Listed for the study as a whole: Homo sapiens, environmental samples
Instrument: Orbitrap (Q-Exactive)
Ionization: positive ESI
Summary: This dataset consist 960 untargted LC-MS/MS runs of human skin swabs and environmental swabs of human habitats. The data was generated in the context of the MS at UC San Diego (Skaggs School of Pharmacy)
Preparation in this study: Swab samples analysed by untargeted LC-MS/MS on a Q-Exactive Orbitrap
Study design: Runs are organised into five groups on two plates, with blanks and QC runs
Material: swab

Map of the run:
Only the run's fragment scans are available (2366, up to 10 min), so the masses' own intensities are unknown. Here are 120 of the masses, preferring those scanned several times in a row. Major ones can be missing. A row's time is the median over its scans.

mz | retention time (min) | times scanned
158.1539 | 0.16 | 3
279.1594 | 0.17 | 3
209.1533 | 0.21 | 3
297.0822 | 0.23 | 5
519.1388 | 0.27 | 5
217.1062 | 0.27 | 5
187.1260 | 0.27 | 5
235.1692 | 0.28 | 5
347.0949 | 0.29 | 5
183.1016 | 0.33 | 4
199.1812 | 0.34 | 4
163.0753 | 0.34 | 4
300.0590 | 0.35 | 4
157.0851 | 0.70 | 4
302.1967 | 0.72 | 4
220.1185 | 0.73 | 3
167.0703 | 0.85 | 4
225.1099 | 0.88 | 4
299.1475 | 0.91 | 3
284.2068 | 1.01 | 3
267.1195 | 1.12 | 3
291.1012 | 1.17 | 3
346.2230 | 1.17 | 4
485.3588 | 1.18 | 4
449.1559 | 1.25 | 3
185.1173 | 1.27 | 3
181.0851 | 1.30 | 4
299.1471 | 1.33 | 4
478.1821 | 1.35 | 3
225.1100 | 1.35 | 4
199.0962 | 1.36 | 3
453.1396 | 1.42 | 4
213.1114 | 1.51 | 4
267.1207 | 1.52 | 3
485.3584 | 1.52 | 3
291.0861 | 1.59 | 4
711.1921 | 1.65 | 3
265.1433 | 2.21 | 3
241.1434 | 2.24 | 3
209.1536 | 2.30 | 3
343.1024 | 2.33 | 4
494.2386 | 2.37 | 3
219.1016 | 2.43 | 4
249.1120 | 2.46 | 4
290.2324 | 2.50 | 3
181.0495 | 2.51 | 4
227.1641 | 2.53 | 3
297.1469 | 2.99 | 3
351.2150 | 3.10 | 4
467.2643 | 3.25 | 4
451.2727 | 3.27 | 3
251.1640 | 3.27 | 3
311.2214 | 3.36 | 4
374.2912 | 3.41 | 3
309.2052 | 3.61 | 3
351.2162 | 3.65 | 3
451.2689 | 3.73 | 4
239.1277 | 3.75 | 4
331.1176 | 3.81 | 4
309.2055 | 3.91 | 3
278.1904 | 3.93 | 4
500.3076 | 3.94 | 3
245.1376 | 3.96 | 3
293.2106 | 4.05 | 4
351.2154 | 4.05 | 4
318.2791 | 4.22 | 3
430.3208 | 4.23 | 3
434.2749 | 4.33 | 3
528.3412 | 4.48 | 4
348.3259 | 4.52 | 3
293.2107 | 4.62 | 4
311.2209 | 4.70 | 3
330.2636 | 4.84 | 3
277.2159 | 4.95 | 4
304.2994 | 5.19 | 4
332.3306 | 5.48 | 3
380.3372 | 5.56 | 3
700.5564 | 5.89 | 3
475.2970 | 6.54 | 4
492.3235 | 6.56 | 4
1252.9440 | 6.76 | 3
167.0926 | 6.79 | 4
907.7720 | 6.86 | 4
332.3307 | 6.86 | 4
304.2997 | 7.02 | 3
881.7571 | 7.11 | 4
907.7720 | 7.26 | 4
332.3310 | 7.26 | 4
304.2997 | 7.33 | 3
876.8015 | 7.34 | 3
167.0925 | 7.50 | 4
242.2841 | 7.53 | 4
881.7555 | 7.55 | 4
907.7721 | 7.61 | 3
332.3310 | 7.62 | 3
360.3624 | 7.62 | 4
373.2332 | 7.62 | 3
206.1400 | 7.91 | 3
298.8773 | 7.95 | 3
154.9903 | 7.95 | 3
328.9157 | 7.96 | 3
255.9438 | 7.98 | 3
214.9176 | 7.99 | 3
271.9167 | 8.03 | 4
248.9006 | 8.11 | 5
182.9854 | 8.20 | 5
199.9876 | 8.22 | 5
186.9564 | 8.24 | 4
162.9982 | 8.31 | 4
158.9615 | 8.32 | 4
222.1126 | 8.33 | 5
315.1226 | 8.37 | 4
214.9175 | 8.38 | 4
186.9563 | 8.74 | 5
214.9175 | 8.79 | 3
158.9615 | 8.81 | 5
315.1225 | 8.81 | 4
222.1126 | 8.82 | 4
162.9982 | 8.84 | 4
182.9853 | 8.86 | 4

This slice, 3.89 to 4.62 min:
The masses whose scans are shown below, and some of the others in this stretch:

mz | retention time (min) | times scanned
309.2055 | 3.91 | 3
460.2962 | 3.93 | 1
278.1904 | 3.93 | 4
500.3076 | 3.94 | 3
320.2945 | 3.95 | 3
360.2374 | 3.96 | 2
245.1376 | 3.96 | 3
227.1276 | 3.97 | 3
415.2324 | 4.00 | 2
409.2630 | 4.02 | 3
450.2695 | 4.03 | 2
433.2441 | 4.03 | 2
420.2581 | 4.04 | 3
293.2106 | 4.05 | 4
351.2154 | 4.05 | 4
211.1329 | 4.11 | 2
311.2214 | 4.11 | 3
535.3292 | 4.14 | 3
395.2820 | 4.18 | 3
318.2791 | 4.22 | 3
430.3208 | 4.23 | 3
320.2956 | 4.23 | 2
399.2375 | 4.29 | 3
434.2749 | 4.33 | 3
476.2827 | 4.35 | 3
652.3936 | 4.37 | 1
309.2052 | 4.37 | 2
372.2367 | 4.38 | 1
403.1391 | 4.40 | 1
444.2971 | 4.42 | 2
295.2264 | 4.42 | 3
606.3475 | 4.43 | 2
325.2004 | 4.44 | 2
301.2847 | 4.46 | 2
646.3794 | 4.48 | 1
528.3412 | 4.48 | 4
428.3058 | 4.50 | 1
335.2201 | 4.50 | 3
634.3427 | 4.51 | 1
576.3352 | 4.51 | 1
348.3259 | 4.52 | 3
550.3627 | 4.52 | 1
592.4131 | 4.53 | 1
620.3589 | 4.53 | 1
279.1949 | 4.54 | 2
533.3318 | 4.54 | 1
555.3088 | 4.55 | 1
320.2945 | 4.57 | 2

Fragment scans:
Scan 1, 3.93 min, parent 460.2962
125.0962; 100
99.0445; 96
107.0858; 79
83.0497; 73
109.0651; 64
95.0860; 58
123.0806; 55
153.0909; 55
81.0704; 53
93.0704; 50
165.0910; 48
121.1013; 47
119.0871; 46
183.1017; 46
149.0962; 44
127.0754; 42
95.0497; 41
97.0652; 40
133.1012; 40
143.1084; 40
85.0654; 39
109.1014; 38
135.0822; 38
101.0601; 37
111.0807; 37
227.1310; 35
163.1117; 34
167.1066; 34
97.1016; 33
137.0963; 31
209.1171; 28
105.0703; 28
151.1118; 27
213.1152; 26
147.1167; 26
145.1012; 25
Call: Small ions: 109.0651 C7H9O+, 107.0858 C8H11+, 99.0445 C5H7O2+, 95.0860 C7H11+, 83.0497 C5H7O+. Tentative formulas, best first: C29H38N3O2+, score 0.28.

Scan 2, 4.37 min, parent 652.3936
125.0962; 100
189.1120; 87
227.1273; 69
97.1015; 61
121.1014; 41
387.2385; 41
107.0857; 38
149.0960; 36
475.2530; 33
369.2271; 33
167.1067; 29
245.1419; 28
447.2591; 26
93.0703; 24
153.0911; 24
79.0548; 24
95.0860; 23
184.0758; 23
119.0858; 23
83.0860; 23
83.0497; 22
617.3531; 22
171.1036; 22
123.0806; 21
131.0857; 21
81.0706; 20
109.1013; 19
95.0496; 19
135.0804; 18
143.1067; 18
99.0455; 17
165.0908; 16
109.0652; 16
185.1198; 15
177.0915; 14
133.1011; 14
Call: Small ions: 121.1014 C9H13+, 107.0857 C8H11+, 97.1015 C7H13+, 93.0703 C7H9+, 79.0548 C6H7+. Tentative formulas, best first: C31H58NO13+, score 0.14.

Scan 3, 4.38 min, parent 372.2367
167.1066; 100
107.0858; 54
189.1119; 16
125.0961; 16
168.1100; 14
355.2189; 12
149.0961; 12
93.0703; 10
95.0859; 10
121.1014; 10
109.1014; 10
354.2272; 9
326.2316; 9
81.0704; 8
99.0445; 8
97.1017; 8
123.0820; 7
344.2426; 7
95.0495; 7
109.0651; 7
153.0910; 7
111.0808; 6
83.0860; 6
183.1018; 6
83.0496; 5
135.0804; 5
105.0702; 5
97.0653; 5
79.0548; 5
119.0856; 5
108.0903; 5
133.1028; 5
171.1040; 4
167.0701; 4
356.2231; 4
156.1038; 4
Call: Fragments: 167.1066 C10H15O2+, 107.0858 C8H11+. The ion is C19H34NO6+.

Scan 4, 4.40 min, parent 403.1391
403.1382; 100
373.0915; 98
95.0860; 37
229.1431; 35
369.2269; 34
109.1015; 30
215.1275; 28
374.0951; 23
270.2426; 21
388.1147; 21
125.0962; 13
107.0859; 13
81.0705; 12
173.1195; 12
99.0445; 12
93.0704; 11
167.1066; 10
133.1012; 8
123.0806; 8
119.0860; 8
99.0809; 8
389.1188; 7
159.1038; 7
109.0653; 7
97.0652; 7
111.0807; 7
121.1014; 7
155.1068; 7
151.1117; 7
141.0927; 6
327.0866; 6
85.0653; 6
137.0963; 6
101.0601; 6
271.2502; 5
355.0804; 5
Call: Ion C21H23O8+, likely [M+H]+ of C21H22O8; structure open.

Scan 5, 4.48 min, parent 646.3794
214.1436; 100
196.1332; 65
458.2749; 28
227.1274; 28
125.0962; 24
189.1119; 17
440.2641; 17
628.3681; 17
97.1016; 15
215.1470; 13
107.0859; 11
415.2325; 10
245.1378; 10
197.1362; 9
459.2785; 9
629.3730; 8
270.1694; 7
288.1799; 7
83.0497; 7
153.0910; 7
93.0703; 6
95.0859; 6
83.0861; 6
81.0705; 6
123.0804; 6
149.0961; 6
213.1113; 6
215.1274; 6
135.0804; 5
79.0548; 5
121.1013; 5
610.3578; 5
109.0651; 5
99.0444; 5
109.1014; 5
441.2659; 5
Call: Assigned ions: 458.2749 C23H40NO8+, 214.1436 C11H20NO3+, 196.1332 C11H18NO2+. Ion C32H56NO12+, likely [M+H]+ of C32H55NO12; structure open.

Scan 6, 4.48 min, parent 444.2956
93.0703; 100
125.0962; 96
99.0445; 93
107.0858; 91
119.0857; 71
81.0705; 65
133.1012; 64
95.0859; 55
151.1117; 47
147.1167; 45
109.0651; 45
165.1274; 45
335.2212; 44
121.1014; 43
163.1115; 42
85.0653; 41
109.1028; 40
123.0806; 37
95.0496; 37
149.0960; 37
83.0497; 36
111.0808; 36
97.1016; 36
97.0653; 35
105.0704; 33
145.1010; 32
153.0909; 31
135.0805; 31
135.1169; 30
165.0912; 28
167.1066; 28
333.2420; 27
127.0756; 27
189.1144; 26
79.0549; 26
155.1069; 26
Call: The ion is C23H42NO7+.

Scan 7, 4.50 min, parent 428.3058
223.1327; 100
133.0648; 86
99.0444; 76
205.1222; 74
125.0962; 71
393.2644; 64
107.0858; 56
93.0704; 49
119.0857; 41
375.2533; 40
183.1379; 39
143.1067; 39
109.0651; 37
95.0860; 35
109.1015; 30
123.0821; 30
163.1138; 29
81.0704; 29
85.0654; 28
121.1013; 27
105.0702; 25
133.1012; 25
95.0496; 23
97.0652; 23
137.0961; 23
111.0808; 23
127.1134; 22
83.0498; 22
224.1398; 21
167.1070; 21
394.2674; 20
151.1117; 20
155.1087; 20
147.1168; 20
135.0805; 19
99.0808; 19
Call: Small ions: 119.0857 C9H11+, 109.0651 C7H9O+, 107.0858 C8H11+, 99.0444 C5H7O2+, 93.0704 C7H9+.

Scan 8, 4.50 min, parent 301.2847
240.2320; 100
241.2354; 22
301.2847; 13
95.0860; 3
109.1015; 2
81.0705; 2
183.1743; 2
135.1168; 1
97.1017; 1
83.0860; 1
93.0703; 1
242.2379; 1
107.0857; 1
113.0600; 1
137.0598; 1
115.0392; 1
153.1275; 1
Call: [M+H]+ of C17H36N2O2; probably lauramidopropyl dimethylamine oxide, CCCCCCCCCCCC(=O)NCCC[N+](C)(C)[O-] or a near isomer.

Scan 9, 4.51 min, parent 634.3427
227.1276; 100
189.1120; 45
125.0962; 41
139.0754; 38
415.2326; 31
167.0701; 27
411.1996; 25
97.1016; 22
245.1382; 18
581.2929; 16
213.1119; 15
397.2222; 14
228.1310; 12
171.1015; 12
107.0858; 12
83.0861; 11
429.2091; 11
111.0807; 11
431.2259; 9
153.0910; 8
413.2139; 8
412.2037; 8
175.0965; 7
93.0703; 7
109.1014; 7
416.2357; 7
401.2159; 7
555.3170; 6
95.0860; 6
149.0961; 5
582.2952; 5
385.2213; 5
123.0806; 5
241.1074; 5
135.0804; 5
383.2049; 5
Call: Assigned ions: 227.1276 C12H19O4+, 189.1120 C9H17O4+. Ion formula probably C30H52NO13+.

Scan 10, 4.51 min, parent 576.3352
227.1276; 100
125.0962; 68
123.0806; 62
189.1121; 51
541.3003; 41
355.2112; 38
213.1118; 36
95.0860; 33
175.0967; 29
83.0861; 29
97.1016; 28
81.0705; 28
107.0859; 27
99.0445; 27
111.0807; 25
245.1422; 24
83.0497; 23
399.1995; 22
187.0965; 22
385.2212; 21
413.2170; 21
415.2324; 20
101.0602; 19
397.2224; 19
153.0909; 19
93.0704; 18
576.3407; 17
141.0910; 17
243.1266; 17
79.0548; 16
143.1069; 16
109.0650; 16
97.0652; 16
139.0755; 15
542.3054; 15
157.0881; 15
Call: Neutral losses: H2O + NH3 to 541.3003. Small ions: 107.0859 C8H11+, 97.1016 C7H13+, 95.0860 C7H11+, 83.0861 C6H11+, 81.0705 C6H9+. Tentative formulas, best first: C28H50NO11+, score 0.19; C32H50NO6S+, score 0.15.

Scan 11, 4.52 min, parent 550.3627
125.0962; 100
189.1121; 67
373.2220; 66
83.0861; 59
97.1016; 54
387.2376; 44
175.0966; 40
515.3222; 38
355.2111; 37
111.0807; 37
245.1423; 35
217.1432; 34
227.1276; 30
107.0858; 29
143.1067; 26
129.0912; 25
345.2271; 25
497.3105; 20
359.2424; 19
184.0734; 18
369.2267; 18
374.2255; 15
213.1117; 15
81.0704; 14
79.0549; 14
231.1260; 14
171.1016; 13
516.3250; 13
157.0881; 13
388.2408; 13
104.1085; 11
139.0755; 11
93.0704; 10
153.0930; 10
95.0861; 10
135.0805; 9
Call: Small ions: 111.0807 C7H11O+, 107.0858 C8H11+, 97.1016 C7H13+, 83.0861 C6H11+, 81.0704 C6H9+.

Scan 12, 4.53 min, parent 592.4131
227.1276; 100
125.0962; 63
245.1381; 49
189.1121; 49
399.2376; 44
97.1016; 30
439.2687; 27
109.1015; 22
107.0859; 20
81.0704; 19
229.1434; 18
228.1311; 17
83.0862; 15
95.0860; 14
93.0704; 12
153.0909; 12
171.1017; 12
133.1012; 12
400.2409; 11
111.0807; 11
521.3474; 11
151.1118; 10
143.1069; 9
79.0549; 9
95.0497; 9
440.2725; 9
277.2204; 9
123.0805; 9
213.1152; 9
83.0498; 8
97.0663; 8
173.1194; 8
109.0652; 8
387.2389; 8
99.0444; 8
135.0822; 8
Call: Small ions: 109.1015 C8H13+, 107.0859 C8H11+, 97.1016 C7H13+, 83.0862 C6H11+, 81.0704 C6H9+.

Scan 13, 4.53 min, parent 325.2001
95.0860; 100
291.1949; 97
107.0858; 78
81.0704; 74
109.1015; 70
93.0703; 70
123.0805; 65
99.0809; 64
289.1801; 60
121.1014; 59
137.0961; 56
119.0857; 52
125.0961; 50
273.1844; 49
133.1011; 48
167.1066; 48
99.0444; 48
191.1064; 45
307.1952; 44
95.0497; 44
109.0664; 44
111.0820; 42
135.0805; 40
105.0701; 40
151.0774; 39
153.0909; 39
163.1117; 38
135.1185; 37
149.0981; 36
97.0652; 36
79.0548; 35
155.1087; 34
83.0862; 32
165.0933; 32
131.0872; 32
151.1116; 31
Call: Neutral losses: 2 H2O to 289.1801. A weak lead: FA 18:4;O3, C18H28O5, [M+H]+.

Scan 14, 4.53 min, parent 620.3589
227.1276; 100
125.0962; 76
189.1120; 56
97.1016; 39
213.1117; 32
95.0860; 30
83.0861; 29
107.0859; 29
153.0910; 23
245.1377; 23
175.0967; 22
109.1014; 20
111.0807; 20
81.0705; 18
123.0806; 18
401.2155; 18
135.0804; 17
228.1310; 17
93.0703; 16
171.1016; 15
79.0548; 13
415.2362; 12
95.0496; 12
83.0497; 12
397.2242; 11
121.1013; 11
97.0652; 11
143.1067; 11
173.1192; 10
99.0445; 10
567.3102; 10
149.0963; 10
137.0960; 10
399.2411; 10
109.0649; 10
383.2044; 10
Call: Peaks explained: 227.1276 C12H19O4+, 189.1120 C9H17O4+. Ion formula probably C30H54NO12+.

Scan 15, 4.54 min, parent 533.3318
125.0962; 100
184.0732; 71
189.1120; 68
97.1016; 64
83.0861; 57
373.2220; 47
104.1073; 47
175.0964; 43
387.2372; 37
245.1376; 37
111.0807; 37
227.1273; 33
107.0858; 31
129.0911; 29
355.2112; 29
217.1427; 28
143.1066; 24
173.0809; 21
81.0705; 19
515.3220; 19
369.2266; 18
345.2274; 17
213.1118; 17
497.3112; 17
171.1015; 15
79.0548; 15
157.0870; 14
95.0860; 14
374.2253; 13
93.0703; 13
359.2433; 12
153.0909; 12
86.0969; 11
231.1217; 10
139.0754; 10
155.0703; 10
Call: Neutral losses: H2O to 515.3220, 2 H2O to 497.3112. Small ions: 111.0807 C7H11O+, 107.0858 C8H11+, 104.1073 C5H14NO+, 97.1016 C7H13+, 83.0861 C6H11+.

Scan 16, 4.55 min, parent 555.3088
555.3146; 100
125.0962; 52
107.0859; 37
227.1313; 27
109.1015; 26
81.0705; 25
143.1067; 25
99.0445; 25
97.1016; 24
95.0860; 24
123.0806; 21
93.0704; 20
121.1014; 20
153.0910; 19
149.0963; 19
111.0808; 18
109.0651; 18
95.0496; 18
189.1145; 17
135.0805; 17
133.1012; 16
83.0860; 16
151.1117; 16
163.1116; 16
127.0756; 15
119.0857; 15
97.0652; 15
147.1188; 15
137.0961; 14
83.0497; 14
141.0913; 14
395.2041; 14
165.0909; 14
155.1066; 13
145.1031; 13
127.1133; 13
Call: Small ions: 109.1015 C8H13+, 107.0859 C8H11+, 99.0445 C5H7O2+, 97.1016 C7H13+, 81.0705 C6H9+.

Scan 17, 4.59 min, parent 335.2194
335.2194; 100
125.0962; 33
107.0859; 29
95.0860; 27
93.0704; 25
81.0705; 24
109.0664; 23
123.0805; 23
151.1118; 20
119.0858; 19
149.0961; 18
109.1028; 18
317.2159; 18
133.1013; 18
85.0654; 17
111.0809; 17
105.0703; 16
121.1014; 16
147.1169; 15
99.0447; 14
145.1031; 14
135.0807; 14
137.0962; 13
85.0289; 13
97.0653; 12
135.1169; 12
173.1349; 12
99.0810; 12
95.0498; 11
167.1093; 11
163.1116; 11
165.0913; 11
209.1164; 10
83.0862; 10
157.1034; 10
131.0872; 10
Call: Small ions: 119.0858 C9H11+, 107.0859 C8H11+, 95.0860 C7H11+, 93.0704 C7H9+, 81.0705 C6H9+. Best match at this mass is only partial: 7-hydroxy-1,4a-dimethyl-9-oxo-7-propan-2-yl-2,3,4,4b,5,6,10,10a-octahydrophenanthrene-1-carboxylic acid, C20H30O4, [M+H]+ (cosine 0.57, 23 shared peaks).

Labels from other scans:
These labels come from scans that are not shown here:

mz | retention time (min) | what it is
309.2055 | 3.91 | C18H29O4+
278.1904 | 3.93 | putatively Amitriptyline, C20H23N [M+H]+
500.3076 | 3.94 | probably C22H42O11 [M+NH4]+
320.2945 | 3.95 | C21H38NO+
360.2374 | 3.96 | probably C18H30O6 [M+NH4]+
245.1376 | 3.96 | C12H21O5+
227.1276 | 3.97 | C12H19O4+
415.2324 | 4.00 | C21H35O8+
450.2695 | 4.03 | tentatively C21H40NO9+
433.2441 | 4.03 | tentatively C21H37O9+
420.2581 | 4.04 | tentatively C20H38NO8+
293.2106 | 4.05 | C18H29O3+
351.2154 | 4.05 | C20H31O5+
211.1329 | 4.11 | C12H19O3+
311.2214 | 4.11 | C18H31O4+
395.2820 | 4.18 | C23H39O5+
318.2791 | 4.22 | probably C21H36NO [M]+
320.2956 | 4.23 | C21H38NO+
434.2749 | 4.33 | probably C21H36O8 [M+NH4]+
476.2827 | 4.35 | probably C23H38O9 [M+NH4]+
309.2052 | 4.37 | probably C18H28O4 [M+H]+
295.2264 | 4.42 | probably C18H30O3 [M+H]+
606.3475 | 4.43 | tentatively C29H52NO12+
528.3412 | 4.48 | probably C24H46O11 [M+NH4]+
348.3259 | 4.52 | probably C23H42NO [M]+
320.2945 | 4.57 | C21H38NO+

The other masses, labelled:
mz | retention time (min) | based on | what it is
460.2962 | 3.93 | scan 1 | not assigned
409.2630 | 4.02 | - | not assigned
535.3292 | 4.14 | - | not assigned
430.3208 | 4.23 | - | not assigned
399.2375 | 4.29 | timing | probably [M+H-H2O]+ of the molecule that gives 434.2749 (C21H36O8)
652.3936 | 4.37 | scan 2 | not assigned
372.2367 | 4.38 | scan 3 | C19H34NO6+
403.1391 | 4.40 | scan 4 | probably C21H22O8 [M+H]+
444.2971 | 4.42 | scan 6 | C23H42NO7+
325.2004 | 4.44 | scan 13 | tentatively FA 18:4;O3, C18H28O5 [M+H]+
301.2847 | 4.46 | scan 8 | likely lauramidopropyl dimethylamine oxide or an isomer, C17H36N2O2 [M+H]+, usually a lab contaminant
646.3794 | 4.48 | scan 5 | probably C32H55NO12 [M+H]+
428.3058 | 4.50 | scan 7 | not assigned
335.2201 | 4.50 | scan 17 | not assigned
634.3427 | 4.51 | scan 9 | tentatively C30H52NO13+
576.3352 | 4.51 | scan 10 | not assigned
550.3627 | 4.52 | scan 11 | not assigned
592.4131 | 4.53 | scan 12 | not assigned
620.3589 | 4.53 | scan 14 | tentatively C30H54NO12+
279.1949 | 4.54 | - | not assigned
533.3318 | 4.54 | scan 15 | not assigned
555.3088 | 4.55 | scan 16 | not assigned

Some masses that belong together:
- At 4.33 min, 2 masses probably come from one molecule, C21H36O8: 434.2749 [M+NH4]+ and 399.2375 [M+H-H2O]+.